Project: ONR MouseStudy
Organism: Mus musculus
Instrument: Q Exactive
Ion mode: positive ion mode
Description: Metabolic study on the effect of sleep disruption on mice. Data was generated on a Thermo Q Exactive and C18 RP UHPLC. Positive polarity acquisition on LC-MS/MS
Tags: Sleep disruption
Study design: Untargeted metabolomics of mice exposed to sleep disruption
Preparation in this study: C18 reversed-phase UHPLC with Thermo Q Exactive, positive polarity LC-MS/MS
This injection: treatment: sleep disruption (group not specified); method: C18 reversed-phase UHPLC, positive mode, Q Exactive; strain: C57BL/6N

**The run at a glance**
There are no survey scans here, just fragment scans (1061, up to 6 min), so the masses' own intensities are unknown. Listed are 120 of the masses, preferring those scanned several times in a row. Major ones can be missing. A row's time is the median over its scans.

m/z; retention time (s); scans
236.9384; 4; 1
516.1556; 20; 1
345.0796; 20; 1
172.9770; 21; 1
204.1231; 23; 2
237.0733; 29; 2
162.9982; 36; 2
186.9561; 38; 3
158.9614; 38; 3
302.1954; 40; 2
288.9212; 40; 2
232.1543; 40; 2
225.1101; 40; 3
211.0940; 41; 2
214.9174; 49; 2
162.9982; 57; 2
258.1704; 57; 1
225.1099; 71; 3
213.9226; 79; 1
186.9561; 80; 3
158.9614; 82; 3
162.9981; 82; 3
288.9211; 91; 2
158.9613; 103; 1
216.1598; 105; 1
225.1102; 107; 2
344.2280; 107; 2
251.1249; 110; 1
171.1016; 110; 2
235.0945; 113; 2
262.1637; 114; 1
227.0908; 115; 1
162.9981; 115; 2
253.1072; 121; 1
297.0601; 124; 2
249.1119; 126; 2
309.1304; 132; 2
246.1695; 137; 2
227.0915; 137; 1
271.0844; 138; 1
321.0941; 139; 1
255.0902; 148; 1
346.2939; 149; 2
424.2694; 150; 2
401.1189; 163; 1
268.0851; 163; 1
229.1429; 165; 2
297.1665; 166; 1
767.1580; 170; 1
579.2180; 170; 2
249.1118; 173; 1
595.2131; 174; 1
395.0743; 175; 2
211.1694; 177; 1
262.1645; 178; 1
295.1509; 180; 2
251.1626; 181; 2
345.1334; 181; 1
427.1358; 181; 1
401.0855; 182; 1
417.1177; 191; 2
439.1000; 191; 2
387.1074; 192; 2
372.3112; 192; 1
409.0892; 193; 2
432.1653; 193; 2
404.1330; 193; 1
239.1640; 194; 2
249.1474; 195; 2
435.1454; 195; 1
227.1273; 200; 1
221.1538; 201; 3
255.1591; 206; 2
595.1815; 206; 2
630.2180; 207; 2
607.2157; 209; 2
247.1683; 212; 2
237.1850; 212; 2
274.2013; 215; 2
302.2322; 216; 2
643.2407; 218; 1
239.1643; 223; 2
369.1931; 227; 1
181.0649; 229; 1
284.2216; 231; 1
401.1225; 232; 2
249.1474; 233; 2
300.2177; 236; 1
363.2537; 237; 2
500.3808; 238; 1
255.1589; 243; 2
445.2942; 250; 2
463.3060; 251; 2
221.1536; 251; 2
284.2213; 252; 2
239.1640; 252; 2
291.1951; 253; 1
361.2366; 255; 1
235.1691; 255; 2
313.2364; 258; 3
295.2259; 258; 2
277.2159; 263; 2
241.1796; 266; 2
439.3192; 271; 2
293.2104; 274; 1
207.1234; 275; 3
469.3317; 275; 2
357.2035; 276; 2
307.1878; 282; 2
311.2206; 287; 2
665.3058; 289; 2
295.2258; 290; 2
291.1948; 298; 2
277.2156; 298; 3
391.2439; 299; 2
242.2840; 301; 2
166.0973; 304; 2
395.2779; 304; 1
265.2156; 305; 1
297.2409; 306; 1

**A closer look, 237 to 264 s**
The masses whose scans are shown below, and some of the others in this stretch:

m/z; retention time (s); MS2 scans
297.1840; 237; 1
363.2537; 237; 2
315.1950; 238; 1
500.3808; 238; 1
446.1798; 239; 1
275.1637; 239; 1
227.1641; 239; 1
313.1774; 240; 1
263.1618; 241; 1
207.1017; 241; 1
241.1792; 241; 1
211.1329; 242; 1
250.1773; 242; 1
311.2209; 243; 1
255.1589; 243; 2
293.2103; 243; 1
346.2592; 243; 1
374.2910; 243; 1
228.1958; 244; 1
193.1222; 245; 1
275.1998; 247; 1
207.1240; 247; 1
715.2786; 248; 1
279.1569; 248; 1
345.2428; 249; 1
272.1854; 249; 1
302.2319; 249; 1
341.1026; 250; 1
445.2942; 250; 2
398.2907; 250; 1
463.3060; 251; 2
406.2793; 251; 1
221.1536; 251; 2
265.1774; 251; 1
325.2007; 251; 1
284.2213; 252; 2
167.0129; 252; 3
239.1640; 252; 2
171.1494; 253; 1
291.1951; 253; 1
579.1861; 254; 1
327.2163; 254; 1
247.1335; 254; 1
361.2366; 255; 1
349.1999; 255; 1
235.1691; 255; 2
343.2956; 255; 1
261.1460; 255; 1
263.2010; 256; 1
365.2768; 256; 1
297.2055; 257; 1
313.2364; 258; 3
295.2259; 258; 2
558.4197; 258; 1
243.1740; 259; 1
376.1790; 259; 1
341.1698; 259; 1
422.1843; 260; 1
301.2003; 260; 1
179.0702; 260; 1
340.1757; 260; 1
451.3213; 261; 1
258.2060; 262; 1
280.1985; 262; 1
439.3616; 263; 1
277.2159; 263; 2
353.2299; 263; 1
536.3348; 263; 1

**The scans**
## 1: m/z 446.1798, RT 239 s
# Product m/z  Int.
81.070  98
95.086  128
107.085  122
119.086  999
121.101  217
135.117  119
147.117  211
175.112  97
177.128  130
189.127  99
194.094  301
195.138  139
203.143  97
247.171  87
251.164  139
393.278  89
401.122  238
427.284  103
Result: Candidate ion formulas, none certain: C23H28NO8+, score 0.42. Neutral losses: C2H7N to 401.122. Fragments with one fitting formula: 147.117 C11H15+, 135.117 C10H15+, 121.101 C9H13+, 119.086 C9H11+, 107.085 C8H11+, 95.086 C7H11+, 81.070 C6H9+.

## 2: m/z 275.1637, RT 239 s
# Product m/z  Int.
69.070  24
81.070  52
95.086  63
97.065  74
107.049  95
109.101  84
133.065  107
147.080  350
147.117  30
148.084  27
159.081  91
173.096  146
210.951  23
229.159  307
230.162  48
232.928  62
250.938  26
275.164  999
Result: The ion is C17H23O3+. (p = 1.00). Likely class: Prenol lipids.
Peaks: 69.070 C5H9+ | 81.070 C6H9+ | 95.086 C7H11+ | 97.065 C6H9O+ | 107.049 C7H7O+ | 109.101 C8H13+ | 133.065 C9H9O+ | 147.080 C10H11O+ | 147.117 C11H15+ | 159.081 C11H11O+ | 173.096 C12H13O+ | 229.159 C16H21O+ (CH2O2 lost) | 275.164 C17H23O3+ (precursor)

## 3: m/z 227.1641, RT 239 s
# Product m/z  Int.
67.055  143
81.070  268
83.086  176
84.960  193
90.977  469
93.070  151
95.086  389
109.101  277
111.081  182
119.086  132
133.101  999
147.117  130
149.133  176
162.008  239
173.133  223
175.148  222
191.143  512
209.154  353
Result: Likely formula C13H22O3 ([M+H]+, ion C13H23O3+). (p = 0.82).
Peaks: 67.055 C5H7+ | 81.070 C6H9+ | 83.086 C6H11+ | 93.070 C7H9+ | 95.086 C7H11+ | 109.101 C8H13+ | 111.081 C7H11O+ | 119.086 C9H11+ | 133.101 C10H13+ | 147.117 C11H15+ | 149.133 C11H17+ (C2H6O3 lost) | 173.133 C13H17+ (3 H2O lost) | 191.143 C13H19O+ (2 H2O lost) | 209.154 C13H21O2+ (H2O lost)
Structure candidates for C13H22O3 [M+H]+, most likely first: tridecane-2,7,12-trione, CC(=O)CCCCC(=O)CCCCC(C)=O, p=0.20 | none of these, p=0.80

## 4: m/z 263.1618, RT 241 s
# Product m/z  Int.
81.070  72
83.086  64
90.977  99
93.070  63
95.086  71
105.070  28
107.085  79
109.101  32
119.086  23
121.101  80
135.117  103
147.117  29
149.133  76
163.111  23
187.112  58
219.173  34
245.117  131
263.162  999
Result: Neutral losses: CO2 to 219.173. Fragments with one fitting formula: 149.133 C11H17+, 135.117 C10H15+, 121.101 C9H13+, 109.101 C8H13+, 107.085 C8H11+, 95.086 C7H11+, 93.070 C7H9+, 83.086 C6H11+, 81.070 C6H9+.

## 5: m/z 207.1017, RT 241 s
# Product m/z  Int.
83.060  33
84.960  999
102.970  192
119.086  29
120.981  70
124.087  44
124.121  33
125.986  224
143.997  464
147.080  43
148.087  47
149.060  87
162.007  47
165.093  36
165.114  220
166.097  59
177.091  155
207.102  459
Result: Likely calcium adduct ion: CaC6H19N2O3+. (p = 0.75)

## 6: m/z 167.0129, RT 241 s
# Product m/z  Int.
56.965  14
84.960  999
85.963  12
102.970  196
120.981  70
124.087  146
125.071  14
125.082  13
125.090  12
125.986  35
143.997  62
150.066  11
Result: Reads as inorganic or metal-containing ion. (p = 0.80)

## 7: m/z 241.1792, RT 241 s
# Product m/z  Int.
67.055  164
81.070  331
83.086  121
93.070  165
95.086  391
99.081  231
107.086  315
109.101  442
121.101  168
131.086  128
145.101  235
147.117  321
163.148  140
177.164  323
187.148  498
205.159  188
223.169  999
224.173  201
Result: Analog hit: FA 18:2;O | [M+H]+ | delta -56.0626 | -C4H8. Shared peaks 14, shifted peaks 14. That gives C14H24O3 ([M+H]+). Most simply C4H8 fewer (shorter chain), position undetermined. The scaffold is a hypothesis.
Peaks: 67.055 C5H7+ | 81.070 C6H9+ | 83.086 C6H11+ | 93.070 C7H9+ | 95.086 C7H11+ | 99.081 C6H11O+ | 107.086 C8H11+ | 109.101 C8H13+ | 121.101 C9H13+ | 131.086 C10H11+ | 145.101 C11H13+ | 147.117 C11H15+ | 163.148 C12H19+ (C2H6O3 lost) | 177.164 C13H21+ (CH2O2 + H2O lost) | 187.148 C14H19+ (3 H2O lost) | 205.159 C14H21O+ (2 H2O lost) | 223.169 C14H23O2+ (H2O lost)

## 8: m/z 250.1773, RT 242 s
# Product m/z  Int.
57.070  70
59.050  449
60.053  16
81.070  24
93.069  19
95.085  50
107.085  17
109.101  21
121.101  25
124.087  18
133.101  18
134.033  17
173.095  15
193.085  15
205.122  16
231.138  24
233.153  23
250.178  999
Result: [M+Na]+ of C13H25NO2; a weak lead is 13-aminotridec-8-enoic acid, NCCCCC=CCCCCCCC(=O)O or something close to it. (p = 0.62). Likely class: Fatty Acyls. Another ion of the same compound would help confirm this.
Peaks: 57.070 C4H9+ | 59.050 C3H7O+ | 81.070 C6H9+ | 93.069 C7H9+ | 95.085 C7H11+ | 109.101 C8H13+ | 121.101 C9H13+ | 133.101 C10H13+ | 250.178 C13H25NNaO2+ (precursor)

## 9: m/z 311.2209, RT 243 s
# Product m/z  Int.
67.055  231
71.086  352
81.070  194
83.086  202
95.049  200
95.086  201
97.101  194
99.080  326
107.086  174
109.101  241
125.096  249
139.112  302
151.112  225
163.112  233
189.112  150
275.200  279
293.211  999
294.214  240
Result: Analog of FA 18:2;O; mass difference +13.9793, +O -H2. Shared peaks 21, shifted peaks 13. Ion C18H31O4+, neutral C18H30O4. Treat the relationship as a lead only.
Peaks: 67.055 C5H7+ | 71.086 C5H11+ | 81.070 C6H9+ | 83.086 C6H11+ | 95.049 C6H7O+ | 95.086 C7H11+ | 97.101 C7H13+ | 99.080 C6H11O+ | 107.086 C8H11+ | 109.101 C8H13+ | 125.096 C8H13O+ | 151.112 C10H15O+ | 163.112 C11H15O+ | 275.200 C18H27O2+ (2 H2O lost) | 293.211 C18H29O3+ (H2O lost)

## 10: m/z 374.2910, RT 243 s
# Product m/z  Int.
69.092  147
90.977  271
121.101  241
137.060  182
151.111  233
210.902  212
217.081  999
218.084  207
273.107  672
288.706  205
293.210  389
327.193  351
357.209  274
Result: Best ion formula, uncertain: C20H40NO5+. A better scan would help confirm this. Much of the strong signal is not assigned to this ion.

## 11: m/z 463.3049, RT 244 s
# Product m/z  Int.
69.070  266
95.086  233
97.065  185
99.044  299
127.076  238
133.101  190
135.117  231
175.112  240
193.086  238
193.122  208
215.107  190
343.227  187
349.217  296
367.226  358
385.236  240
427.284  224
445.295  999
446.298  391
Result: The ion is C27H43O6+. (p = 0.95).
Peaks: 69.070 C5H9+ | 95.086 C7H11+ | 97.065 C6H9O+ | 99.044 C5H7O2+ | 127.076 C7H11O2+ | 133.101 C10H13+ | 135.117 C10H15+ | 175.112 C12H15O+ | 193.086 C11H13O3+ | 193.122 C12H17O2+ | 215.107 C14H15O2+ | 343.227 C22H31O3+ | 349.217 C24H29O2+ | 367.226 C24H31O3+ | 385.236 C24H33O4+ | 427.284 C27H39O4+ (2 H2O lost) | 445.295 C27H41O5+ (H2O lost)

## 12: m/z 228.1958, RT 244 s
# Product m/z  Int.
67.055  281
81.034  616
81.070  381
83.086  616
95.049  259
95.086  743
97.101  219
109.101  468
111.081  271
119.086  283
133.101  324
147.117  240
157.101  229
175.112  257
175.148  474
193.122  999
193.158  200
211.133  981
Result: Elutes with scan 8, and together they fit one molecule, C13H25NO2, as [M+Na]+ there and [M+H]+ here. That would make the ion C13H26NO2+.
Peaks: 67.055 C5H7+ | 81.034 C5H5O+ | 81.070 C6H9+ | 83.086 C6H11+ | 95.049 C6H7O+ | 95.086 C7H11+ | 97.101 C7H13+ | 109.101 C8H13+ | 111.081 C7H11O+ | 119.086 C9H11+ | 133.101 C10H13+ | 147.117 C11H15+ | 175.148 C13H19+ (2 H2O + NH3 lost) | 193.158 C13H21O+ (H2O + NH3 lost)

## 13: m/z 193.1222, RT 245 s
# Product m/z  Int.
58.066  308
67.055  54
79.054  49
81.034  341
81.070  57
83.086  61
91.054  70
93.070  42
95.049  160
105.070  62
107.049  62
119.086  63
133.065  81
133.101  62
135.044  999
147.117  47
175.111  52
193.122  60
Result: Likely formula C12H16O2 ([M+H]+, ion C12H17O2+). (p = 0.88).
Peaks: 67.055 C5H7+ | 79.054 C6H7+ | 81.034 C5H5O+ | 81.070 C6H9+ | 83.086 C6H11+ | 91.054 C7H7+ | 93.070 C7H9+ | 95.049 C6H7O+ (C6H10O lost) | 105.070 C8H9+ (C4H8O2 lost) | 107.049 C7H7O+ (C5H10O lost) | 119.086 C9H11+ (C3H6O2 lost) | 133.065 C9H9O+ (C3H8O lost) | 133.101 C10H13+ (C2H4O2 lost) | 135.044 C8H7O2+ (C4H10 lost) | 147.117 C11H15+ (CH2O2 lost) | 175.111 C12H15O+ (H2O lost) | 193.122 C12H17O2+ (precursor)

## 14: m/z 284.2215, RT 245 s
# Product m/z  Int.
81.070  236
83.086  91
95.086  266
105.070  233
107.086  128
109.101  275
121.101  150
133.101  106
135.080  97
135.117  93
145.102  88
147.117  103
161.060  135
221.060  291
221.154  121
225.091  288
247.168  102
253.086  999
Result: Best ion formula, uncertain: C16H30NO3+. Much of the strong signal is not assigned to this ion.

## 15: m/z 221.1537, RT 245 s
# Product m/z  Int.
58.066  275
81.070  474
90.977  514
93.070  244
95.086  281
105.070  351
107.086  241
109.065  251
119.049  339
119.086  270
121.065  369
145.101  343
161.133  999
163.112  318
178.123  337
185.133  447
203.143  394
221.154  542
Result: Likely formula C14H20O2 ([M+H]+, ion C14H21O2+). (p = 0.82).
Peaks: 81.070 C6H9+ | 93.070 C7H9+ | 95.086 C7H11+ | 105.070 C8H9+ | 107.086 C8H11+ | 109.065 C7H9O+ | 119.049 C8H7O+ | 119.086 C9H11+ | 121.065 C8H9O+ | 145.101 C11H13+ (C3H8O2 lost) | 161.133 C12H17+ (C2H4O2 lost) | 163.112 C11H15O+ (C3H6O lost) | 185.133 C14H17+ (2 H2O lost) | 203.143 C14H19O+ (H2O lost) | 221.154 C14H21O2+ (precursor)

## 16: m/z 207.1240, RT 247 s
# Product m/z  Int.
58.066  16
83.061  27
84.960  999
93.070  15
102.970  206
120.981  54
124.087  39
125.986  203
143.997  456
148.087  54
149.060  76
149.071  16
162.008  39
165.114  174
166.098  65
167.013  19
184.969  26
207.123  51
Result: Best ion formula, uncertain: C10H15N4O+. The call may need more than this one scan. Much of the strong signal is not assigned to this ion.

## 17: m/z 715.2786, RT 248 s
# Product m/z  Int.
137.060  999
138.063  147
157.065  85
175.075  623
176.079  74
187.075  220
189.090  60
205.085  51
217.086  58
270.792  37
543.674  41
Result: Likely formula C40H42O12 ([M+H]+, ion C40H43O12+). (p = 0.85).
Peaks: 137.060 C8H9O2+ | 157.065 C11H9O+ | 175.075 C11H11O2+ | 187.075 C12H11O2+ | 189.090 C12H13O2+ | 205.085 C12H13O3+ | 217.086 C13H13O3+
Structure candidates for C40H42O12 [M+H]+, most likely first: COc1cc(C2OCC3C(c4cc(OC)c(O)c(-c5cc(C6OCC7C(c8ccc(O)c(OC)c8)OCC67)cc(OC)c5O)c4)OCC23)ccc1O, p=0.43 | none of these, p=0.57

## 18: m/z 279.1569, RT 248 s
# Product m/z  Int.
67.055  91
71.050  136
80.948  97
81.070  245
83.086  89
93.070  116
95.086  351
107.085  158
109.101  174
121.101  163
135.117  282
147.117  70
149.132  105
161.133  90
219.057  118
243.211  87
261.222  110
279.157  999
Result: Best ion formula, uncertain: C14H24NaO4+. (p = 0.59).
Peaks: 67.055 C5H7+ | 71.050 C4H7O+ | 81.070 C6H9+ | 83.086 C6H11+ | 93.070 C7H9+ | 95.086 C7H11+ | 107.085 C8H11+ | 109.101 C8H13+ | 121.101 C9H13+ | 135.117 C10H15+ | 147.117 C11H15+ | 149.132 C11H17+ | 161.133 C12H17+ | 279.157 C14H24NaO4+ (precursor)

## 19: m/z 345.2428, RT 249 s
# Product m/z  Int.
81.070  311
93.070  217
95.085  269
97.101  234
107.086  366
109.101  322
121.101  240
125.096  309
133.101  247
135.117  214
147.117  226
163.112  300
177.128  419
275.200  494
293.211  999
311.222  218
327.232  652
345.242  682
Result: The ion is C22H33O3+. (p = 0.96).
Peaks: 81.070 C6H9+ | 93.070 C7H9+ | 95.085 C7H11+ | 97.101 C7H13+ | 107.086 C8H11+ | 109.101 C8H13+ | 121.101 C9H13+ | 125.096 C8H13O+ | 133.101 C10H13+ | 135.117 C10H15+ | 147.117 C11H15+ | 163.112 C11H15O+ | 177.128 C12H17O+ | 275.200 C18H27O2+ (C4H6O lost) | 293.211 C18H29O3+ (C4H4 lost) | 327.232 C22H31O2+ (H2O lost) | 345.242 C22H33O3+ (precursor)

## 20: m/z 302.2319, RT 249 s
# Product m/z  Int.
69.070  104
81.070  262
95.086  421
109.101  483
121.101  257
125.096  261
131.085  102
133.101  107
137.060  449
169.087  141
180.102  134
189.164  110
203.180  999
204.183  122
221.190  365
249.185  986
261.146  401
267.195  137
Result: Best ion formula, uncertain: C16H32NO4+. (p = 0.85).
Peaks: 69.070 C5H9+ | 81.070 C6H9+ | 95.086 C7H11+ | 109.101 C8H13+ | 121.101 C9H13+ | 125.096 C8H13O+ | 131.085 C10H11+ | 133.101 C10H13+ | 137.060 C8H9O2+ | 189.164 C14H21+ | 203.180 C15H23+ | 221.190 C15H25O+ | 249.185 C16H25O2+ (2 H2O + NH3 lost) | 267.195 C16H27O3+ (H2O + NH3 lost)

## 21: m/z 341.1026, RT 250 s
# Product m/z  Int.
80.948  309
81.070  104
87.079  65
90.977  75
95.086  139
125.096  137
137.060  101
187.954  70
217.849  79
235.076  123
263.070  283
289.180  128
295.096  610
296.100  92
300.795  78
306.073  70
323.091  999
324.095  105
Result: Likely formula C19H16O6 ([M+H]+, ion C19H17O6+). (p = 0.81).
Peaks: 81.070 C6H9+ | 95.086 C7H11+ | 137.060 C8H9O2+ | 235.076 C16H11O2+ | 263.070 C17H11O3+ (C2H6O3 lost) | 295.096 C18H15O4+ (CH2O2 lost) | 323.091 C19H15O5+ (H2O lost)
Structure candidates for C19H16O6 [M+H]+, most likely first: COc1cc(-c2c(O)c(C=O)cc3ccc(O)c(OC)c23)ccc1O, p=0.07 | COc1cc(-c2cc3cc(C=CC(=O)O)cc(OC)c3o2)ccc1O, p=0.05 | COc1ccc(-c2cc3cc(C=CC(=O)O)cc(OC)c3o2)cc1O, p=0.03 | none of these, p=0.85

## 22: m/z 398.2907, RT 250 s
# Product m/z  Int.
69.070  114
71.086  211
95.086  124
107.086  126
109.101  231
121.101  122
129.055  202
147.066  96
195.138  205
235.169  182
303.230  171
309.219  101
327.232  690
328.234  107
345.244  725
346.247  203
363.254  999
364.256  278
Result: Best ion formula, uncertain: C22H40NO5+. (p = 0.83).
Peaks: 69.070 C5H9+ | 71.086 C5H11+ | 95.086 C7H11+ | 107.086 C8H11+ | 109.101 C8H13+ | 121.101 C9H13+ | 129.055 C6H9O3+ | 147.066 C6H11O4+ | 195.138 C12H19O2+ | 235.169 C15H23O2+ | 327.232 C22H31O2+ | 345.244 C22H33O3+ (2 H2O + NH3 lost) | 363.254 C22H35O4+ (H2O + NH3 lost)

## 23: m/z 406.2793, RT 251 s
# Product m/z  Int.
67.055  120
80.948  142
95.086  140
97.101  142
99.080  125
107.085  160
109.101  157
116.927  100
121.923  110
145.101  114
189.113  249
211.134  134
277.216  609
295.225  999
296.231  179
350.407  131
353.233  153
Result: Likely formula C20H36O7 ([M+NH4]+, ion C20H40NO7+). Another ion of the same compound would help confirm this. (p = 0.76).
Peaks: 67.055 C5H7+ | 95.086 C7H11+ | 97.101 C7H13+ | 99.080 C6H11O+ | 107.085 C8H11+ | 109.101 C8H13+ | 145.101 C11H13+ | 189.113 C9H17O4+ | 211.134 C12H19O3+ | 277.216 C18H29O2+ | 295.225 C18H31O3+ | 353.233 C20H33O5+ (2 H2O + NH3 lost)

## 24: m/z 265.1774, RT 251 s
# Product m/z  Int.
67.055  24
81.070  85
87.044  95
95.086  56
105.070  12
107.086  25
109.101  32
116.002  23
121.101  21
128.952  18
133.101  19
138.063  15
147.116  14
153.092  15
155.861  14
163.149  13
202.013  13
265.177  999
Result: Fragments with one fitting formula: 147.116 C11H15+, 109.101 C8H13+, 95.086 C7H11+, 87.044 C4H7O2+, 81.070 C6H9+, 67.055 C5H7+.

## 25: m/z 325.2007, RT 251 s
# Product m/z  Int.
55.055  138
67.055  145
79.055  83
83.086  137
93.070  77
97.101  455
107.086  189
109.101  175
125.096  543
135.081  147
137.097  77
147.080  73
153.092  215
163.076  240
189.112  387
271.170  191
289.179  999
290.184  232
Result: The ion is C18H29O5+. (p = 1.00).
Peaks: 55.055 C4H7+ | 67.055 C5H7+ | 79.055 C6H7+ | 83.086 C6H11+ | 93.070 C7H9+ | 97.101 C7H13+ | 107.086 C8H11+ | 109.101 C8H13+ | 125.096 C8H13O+ | 135.081 C9H11O+ | 137.097 C9H13O+ | 147.080 C10H11O+ | 153.092 C9H13O2+ | 163.076 C10H11O2+ | 189.112 C9H17O4+ | 271.170 C18H23O2+ (3 H2O lost) | 289.179 C18H25O3+ (2 H2O lost)

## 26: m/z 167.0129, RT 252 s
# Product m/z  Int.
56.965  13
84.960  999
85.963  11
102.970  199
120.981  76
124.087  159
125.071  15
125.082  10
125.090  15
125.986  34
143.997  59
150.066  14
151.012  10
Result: Reads as inorganic or metal-containing ion. (p = 0.80)

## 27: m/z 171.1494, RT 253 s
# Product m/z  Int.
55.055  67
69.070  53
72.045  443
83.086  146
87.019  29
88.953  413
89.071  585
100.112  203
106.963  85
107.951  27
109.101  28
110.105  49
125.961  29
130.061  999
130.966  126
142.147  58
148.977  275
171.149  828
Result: Likely formula C9H18N2O ([M+H]+, ion C9H19N2O+).

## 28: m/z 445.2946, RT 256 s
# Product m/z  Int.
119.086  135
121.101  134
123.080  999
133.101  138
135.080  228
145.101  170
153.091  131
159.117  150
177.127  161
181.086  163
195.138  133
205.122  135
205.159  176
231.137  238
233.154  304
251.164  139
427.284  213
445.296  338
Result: The ion is C27H41O5+. (p = 0.94).
Peaks: 119.086 C9H11+ | 121.101 C9H13+ | 123.080 C8H11O+ | 133.101 C10H13+ | 135.080 C9H11O+ | 145.101 C11H13+ | 153.091 C9H13O2+ | 159.117 C12H15+ | 177.127 C12H17O+ | 181.086 C10H13O3+ | 195.138 C12H19O2+ | 205.122 C13H17O2+ | 205.159 C14H21O+ | 231.137 C15H19O2+ | 233.154 C15H21O2+ | 251.164 C15H23O3+ | 427.284 C27H39O4+ (H2O lost) | 445.296 C27H41O5+ (precursor)

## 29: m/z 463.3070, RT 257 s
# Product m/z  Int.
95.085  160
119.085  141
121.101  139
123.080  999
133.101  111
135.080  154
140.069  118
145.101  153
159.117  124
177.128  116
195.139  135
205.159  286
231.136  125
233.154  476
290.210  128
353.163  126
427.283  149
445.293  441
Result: Best ion formula, uncertain: C27H43O6+. Another ion of the same compound would help confirm this. (p = 0.56).
Peaks: 95.085 C7H11+ | 119.085 C9H11+ | 121.101 C9H13+ | 123.080 C8H11O+ | 133.101 C10H13+ | 135.080 C9H11O+ | 145.101 C11H13+ | 159.117 C12H15+ | 177.128 C12H17O+ | 195.139 C12H19O2+ | 205.159 C14H21O+ | 233.154 C15H21O2+ | 427.283 C27H39O4+ (2 H2O lost) | 445.293 C27H41O5+ (H2O lost)

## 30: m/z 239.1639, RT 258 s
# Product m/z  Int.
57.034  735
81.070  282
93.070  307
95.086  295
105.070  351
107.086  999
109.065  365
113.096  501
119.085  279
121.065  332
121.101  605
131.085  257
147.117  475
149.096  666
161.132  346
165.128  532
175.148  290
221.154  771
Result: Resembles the [M+H-2H2O]+ spectrum of FA 18:2;O3 (m/z 293.2111); the precursor differs by -C4H6. (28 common, 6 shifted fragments) That gives C14H23O3+. The scaffold is a hypothesis.
Peaks: 81.070 C6H9+ | 93.070 C7H9+ | 95.086 C7H11+ | 105.070 C8H9+ | 107.086 C8H11+ | 109.065 C7H9O+ | 119.085 C9H11+ | 121.065 C8H9O+ | 121.101 C9H13+ | 131.085 C10H11+ | 147.117 C11H15+ (C3H8O3 lost) | 149.096 C10H13O+ (C4H10O2 lost) | 161.132 C12H17+ (C2H6O3 lost) | 175.148 C13H19+ (CH2O2 + H2O lost) | 221.154 C14H21O2+ (H2O lost)

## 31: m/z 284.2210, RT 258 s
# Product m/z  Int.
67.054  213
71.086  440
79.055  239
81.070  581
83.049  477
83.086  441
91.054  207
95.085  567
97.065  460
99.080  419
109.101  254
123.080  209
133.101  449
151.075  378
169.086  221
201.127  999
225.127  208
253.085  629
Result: Best ion formula, uncertain: C16H30NO3+. (p = 0.81).
Peaks: 67.054 C5H7+ | 71.086 C5H11+ | 79.055 C6H7+ | 81.070 C6H9+ | 83.049 C5H7O+ | 83.086 C6H11+ | 91.054 C7H7+ | 95.085 C7H11+ | 97.065 C6H9O+ | 99.080 C6H11O+ | 109.101 C8H13+ | 123.080 C8H11O+ | 133.101 C10H13+ | 151.075 C9H11O2+ | 169.086 C9H13O3+

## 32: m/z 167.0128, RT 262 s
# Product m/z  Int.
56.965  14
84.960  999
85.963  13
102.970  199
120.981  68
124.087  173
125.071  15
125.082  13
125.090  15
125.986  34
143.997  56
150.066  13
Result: Reads as inorganic or metal-containing ion. (p = 0.80)

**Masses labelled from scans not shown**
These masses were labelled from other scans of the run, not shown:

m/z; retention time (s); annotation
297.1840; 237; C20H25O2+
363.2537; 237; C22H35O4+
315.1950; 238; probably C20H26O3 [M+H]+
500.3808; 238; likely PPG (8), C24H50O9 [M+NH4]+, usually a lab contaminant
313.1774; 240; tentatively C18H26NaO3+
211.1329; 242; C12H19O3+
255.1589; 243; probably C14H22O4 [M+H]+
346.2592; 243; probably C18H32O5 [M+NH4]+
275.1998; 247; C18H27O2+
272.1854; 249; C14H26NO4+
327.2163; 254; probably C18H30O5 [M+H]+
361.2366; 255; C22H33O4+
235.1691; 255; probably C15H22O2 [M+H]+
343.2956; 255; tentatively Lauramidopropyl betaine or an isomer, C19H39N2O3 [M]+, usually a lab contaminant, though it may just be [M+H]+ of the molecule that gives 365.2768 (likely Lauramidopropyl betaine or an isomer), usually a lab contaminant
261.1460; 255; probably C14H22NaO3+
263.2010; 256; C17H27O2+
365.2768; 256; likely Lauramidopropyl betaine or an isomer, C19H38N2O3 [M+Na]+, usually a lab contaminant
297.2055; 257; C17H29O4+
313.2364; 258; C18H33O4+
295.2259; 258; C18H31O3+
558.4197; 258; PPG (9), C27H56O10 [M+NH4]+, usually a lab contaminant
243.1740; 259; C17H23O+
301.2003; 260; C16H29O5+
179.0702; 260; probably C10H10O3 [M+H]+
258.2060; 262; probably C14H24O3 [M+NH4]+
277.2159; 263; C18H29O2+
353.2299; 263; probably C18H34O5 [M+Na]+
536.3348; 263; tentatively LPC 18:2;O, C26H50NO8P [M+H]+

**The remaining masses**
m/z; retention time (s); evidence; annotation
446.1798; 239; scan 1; unknown
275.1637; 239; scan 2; C17H23O3+
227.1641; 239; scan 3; probably C13H22O3 [M+H]+
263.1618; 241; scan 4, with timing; probably [M+Na]+ of the molecule that gives 241.1792 (C14H24O3)
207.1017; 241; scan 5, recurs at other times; probably a calcium adduct ion (perhaps background, or a peak's tail)
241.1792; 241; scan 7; probably C14H24O3 [M+H]+
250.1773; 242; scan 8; tentatively 13-aminotridec-8-enoic acid or an isomer, C13H25NO2 [M+Na]+
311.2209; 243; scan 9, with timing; probably [M+H-H2O]+ of the molecule that gives 346.2592 (C18H32O5)
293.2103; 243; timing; probably [M+H-2H2O]+ of the molecule that gives 346.2592 (C18H32O5)
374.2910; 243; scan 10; tentatively C20H40NO5+ (the spectrum may be mixed)
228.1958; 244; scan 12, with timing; probably [M+H]+ of the molecule that gives 250.1773 (tentatively 13-aminotridec-8-enoic acid or an isomer)
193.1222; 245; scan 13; probably C12H16O2 [M+H]+
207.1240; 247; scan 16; tentatively C10H15N4O+ (the spectrum may be mixed)
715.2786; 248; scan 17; probably C40H42O12 [M+H]+
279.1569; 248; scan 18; tentatively C14H24NaO4+
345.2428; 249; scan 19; C22H33O3+
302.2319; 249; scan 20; tentatively C16H32NO4+
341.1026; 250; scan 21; probably C19H16O6 [M+H]+
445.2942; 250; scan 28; C27H41O5+
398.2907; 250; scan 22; tentatively C22H40NO5+
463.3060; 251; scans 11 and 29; C27H43O6+
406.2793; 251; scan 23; probably C20H36O7 [M+NH4]+
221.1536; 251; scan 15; probably C14H20O2 [M+H]+
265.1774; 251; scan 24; unknown
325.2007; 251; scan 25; C18H29O5+
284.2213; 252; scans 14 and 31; tentatively C16H30NO3+ (the spectrum may be mixed)
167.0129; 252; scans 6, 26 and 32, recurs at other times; probably an inorganic or metal-containing ion (perhaps background, or a peak's tail)
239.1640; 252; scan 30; C14H23O3+
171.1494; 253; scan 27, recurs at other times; probably C9H18N2O [M+H]+ (perhaps background, or a peak's tail)
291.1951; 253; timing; probably [M+H-2H2O]+ of the molecule that gives 327.2163 (C18H30O5)
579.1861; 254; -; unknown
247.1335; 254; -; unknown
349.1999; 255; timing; probably [M+Na]+ of the molecule that gives 327.2163 (C18H30O5)
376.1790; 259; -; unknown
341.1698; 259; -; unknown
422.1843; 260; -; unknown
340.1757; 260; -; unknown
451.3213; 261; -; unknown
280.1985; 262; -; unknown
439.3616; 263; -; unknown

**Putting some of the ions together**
- At 241 s, 2 masses probably come from one molecule, C14H24O3: 241.1792 [M+H]+ and 263.1618 [M+Na]+.
- At 242 s, 2 masses probably come from one molecule, tentatively 13-aminotridec-8-enoic acid or an isomer (C13H25NO2): 250.1773 [M+Na]+ and 228.1958 [M+H]+.
- At 243 s, 3 masses probably come from one molecule, C18H32O5: 346.2592 [M+NH4]+, 311.2209 [M+H-H2O]+ and 293.2103 [M+H-2H2O]+.
- At 254 s, 3 masses probably come from one molecule, C18H30O5: 327.2163 [M+H]+, 349.1999 [M+Na]+ and 291.1951 [M+H-2H2O]+.